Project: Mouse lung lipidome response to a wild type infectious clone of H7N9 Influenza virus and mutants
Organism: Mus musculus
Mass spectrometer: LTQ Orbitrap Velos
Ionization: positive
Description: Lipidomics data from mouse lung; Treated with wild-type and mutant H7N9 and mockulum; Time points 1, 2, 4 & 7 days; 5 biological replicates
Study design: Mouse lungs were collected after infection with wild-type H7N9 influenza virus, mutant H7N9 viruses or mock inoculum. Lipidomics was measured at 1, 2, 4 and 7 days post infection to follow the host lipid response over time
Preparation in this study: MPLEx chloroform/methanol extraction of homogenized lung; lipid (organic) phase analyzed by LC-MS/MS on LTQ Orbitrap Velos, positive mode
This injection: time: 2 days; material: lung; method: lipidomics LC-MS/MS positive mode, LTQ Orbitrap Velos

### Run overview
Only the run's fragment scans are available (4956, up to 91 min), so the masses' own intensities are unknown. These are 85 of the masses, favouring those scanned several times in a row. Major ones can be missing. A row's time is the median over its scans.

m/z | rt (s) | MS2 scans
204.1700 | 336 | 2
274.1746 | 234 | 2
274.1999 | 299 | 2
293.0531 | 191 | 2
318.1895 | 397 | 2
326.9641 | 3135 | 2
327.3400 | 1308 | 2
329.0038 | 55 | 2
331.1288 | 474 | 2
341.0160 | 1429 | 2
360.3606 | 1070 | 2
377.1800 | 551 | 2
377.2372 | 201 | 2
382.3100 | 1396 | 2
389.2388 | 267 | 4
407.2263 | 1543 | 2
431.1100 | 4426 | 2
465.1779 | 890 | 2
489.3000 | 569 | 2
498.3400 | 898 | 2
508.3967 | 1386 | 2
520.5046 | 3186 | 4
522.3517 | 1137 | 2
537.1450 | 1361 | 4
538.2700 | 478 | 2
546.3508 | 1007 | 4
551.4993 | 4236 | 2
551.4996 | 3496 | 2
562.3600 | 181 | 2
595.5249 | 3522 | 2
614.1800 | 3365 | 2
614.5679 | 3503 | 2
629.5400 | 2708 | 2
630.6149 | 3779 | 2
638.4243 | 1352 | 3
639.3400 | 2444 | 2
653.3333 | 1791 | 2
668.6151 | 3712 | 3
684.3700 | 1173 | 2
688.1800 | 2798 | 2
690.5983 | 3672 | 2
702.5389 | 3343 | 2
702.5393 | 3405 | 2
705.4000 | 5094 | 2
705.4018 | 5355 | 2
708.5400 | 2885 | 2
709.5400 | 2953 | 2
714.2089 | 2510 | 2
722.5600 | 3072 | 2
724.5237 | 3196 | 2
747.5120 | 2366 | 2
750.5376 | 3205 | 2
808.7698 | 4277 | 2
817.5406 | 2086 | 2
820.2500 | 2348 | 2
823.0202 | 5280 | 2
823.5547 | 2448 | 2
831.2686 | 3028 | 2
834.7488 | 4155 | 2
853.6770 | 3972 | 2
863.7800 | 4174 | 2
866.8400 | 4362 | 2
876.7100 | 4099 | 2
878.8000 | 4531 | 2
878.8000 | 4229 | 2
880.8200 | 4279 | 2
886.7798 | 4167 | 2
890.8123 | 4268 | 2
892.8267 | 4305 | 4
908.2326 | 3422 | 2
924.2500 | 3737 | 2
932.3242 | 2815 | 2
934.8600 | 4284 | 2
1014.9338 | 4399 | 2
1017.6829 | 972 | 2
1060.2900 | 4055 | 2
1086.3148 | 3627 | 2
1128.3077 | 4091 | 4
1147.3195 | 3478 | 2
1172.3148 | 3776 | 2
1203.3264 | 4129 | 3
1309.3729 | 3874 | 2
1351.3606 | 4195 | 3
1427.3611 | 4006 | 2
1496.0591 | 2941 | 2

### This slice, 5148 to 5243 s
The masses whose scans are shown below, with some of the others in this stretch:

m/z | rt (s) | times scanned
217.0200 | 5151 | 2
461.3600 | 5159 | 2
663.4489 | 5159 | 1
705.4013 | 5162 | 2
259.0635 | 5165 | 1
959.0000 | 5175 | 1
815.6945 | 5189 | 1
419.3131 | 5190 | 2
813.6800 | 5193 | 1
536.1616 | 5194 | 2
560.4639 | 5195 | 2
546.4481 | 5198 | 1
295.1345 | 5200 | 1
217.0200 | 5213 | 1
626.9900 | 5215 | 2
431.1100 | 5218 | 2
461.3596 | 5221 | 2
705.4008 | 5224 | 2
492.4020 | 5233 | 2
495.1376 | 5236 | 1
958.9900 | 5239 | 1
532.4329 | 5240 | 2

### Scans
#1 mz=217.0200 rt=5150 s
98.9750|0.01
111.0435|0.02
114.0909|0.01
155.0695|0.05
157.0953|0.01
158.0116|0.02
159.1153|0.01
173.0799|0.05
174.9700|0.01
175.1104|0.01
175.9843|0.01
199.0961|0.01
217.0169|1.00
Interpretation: No annotation.

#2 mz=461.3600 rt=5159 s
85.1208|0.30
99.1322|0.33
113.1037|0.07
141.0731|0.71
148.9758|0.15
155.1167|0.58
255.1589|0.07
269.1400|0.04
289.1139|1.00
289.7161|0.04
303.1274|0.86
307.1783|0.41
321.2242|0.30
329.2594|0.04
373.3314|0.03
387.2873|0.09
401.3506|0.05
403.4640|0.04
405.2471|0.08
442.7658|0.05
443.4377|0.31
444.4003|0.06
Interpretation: Ion formula C29H49O4+; adduct and structure open. A better scan would help confirm this. Some main peaks are unassigned, so the spectrum may be mixed.

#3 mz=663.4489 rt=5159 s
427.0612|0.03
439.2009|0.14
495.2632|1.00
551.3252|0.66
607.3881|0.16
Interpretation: Likely Tris(2,4-di-tert-butylphenyl)phosphate, CC(C)(C)c1ccc(OP(=O)(Oc2ccc(C(C)(C)C)cc2C(C)(C)C)Oc2ccc(C(C)(C)C)cc2C(C)(C)C)c(C(C)(C)C)c1 (C42H63O4P, [M+H]+). Class: Organic phosphoric acids and derivatives.
Fragment ions:
  439.2009 C26H32O4P+
  495.2632 C30H40O4P+
  551.3252 C34H48O4P+
  607.3881 C38H56O4P+
Chance of each structure for C42H63O4P [M+H]+:
  0.80 Tris(2,4-di-tert-butylphenyl)phosphate, CC(C)(C)c1ccc(OP(=O)(Oc2ccc(C(C)(C)C)cc2C(C)(C)C)Oc2ccc(C(C)(C)C)cc2C(C)(C)C)c(C(C)(C)C)c1
  0.04 tris(3,5-ditert-butylphenyl) phosphate, CC(C)(C)c1cc(OP(=O)(Oc2cc(C(C)(C)C)cc(C(C)(C)C)c2)Oc2cc(C(C)(C)C)cc(C(C)(C)C)c2)cc(C(C)(C)C)c1
  0.16 none of these

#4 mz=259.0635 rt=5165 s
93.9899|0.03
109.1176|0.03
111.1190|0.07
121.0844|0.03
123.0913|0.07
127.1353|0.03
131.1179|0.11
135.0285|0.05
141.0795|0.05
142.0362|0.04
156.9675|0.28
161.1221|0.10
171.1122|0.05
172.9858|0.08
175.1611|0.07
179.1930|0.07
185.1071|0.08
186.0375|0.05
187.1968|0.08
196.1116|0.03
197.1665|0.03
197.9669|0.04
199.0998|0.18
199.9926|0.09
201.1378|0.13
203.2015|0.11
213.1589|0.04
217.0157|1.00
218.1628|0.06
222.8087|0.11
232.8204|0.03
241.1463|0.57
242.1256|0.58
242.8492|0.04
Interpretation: Unknown.

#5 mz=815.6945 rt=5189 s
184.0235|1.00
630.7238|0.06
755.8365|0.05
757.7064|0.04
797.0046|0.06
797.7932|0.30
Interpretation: Ion formula C47H96N2O6P+; adduct and structure open. A better scan would help confirm this.

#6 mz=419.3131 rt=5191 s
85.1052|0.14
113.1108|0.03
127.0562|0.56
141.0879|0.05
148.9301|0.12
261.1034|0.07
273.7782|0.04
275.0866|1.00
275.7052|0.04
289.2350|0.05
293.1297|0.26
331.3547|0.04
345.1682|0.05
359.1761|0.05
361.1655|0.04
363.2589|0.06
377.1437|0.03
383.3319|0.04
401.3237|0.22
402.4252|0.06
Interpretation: Best ion formula, uncertain: C26H43O4+. A better scan would help confirm this. Some main peaks are unassigned, so the spectrum may be mixed.

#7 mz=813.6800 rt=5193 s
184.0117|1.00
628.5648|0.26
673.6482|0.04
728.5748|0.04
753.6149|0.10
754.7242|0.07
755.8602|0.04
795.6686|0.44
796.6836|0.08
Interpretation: Probably SM 42:2;O2, C47H93N2O6P, as [M+H]+. A better scan would help confirm this.
Fragment ions:
  753.6149 C45H86O6P+
  795.6686 C47H92N2O5P+

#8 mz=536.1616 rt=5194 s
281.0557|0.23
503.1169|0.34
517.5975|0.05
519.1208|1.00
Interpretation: Likely siloxane background ion. A better scan would help confirm this.

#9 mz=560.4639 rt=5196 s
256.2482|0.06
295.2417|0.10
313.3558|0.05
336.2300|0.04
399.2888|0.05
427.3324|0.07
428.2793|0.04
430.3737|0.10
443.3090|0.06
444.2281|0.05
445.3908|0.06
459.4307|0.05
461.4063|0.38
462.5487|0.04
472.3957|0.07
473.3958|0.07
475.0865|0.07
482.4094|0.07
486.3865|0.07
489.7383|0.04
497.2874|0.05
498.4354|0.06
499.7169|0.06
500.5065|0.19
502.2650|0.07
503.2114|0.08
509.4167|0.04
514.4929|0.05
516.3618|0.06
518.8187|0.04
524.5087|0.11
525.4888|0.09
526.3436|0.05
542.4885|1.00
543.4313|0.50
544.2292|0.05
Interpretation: Best ion formula, uncertain: C35H62NO4+. A better scan would help confirm this.

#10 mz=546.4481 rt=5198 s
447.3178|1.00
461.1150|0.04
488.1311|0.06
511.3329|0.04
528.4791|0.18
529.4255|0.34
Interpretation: Best ion formula, uncertain: C34H60NO4+. Some main peaks are unassigned, so the spectrum may be mixed.

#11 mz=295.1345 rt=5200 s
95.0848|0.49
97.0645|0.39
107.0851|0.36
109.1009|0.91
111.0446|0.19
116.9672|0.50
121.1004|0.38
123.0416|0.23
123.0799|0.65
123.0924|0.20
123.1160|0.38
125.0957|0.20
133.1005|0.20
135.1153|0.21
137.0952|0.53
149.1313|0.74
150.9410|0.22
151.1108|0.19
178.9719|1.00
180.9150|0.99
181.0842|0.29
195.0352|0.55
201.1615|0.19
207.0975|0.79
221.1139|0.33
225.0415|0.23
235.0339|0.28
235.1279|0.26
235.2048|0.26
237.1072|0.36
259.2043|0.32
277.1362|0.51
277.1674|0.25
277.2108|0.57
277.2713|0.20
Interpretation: Likely siloxane background ion. A better scan would help confirm this.

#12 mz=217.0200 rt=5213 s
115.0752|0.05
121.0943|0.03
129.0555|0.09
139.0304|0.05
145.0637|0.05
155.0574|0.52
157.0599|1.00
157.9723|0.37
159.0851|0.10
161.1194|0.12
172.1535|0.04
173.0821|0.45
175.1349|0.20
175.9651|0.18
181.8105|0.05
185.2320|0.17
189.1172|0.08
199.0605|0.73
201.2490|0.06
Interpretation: Unknown.

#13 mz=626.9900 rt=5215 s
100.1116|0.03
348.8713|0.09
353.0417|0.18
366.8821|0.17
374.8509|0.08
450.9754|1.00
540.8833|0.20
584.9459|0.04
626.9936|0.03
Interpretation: Likely inorganic or metal-containing ion.

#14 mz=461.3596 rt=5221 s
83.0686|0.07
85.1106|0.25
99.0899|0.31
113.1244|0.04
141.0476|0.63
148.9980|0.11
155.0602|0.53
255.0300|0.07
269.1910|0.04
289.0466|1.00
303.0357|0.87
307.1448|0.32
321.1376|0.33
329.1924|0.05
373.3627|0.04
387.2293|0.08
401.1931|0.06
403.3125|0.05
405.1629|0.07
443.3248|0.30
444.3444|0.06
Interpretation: Ion formula C29H49O4+; adduct and structure open. A better scan would help confirm this. Some main peaks are unassigned, so the spectrum may be mixed.

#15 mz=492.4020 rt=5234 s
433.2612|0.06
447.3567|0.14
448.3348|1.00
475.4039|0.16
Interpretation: Best ion formula, uncertain: C30H54NO4+. A better scan would help confirm this. Some main peaks are unassigned, so the spectrum may be mixed.

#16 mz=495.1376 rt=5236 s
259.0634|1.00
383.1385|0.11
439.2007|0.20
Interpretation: Tentative formulas, best first: C20H28N2NaO9S+ 0.19.

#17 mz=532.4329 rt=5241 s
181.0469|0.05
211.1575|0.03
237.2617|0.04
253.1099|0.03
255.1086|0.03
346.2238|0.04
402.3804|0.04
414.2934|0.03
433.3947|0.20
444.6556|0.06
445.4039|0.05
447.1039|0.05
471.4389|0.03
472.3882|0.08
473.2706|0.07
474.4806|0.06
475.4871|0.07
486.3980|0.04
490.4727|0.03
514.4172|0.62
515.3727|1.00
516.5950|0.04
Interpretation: Best ion formula, uncertain: C33H58NO4+.

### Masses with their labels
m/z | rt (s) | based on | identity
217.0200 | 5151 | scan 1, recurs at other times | not assigned (perhaps background, or a peak's tail)
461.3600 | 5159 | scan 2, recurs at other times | probably C29H49O4+ (the spectrum may be mixed) (perhaps background, or a peak's tail)
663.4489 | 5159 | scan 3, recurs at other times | likely Tris(2,4-di-tert-butylphenyl)phosphate, C42H63O4P [M+H]+, usually a lab contaminant (perhaps background, or a peak's tail)
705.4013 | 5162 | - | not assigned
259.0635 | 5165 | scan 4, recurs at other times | not assigned (perhaps background, or a peak's tail)
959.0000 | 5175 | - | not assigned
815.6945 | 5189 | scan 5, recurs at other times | probably C47H96N2O6P+ (perhaps background, or a peak's tail)
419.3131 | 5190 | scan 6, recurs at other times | tentatively C26H43O4+ (the spectrum may be mixed) (perhaps background, or a peak's tail)
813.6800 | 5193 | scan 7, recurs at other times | likely SM 42:2;O2, C47H93N2O6P [M+H]+ (perhaps background, or a peak's tail)
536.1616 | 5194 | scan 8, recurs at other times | probably a siloxane background ion (perhaps background, or a peak's tail)
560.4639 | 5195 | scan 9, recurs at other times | tentatively C35H62NO4+ (perhaps background, or a peak's tail)
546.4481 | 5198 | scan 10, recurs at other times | tentatively C34H60NO4+ (the spectrum may be mixed) (perhaps background, or a peak's tail)
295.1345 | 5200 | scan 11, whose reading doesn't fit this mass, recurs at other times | not assigned (perhaps background, or a peak's tail)
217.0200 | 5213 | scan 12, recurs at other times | not assigned (perhaps background, or a peak's tail)
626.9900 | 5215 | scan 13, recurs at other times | probably an inorganic or metal-containing ion (perhaps background, or a peak's tail)
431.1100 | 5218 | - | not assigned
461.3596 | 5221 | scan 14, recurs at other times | probably C29H49O4+ (the spectrum may be mixed) (perhaps background, or a peak's tail)
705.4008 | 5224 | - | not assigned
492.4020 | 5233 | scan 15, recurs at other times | tentatively C30H54NO4+ (the spectrum may be mixed) (perhaps background, or a peak's tail)
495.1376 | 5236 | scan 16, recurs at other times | not assigned (perhaps background, or a peak's tail)
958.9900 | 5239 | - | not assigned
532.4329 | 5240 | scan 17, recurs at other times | tentatively C33H58NO4+ (perhaps background, or a peak's tail)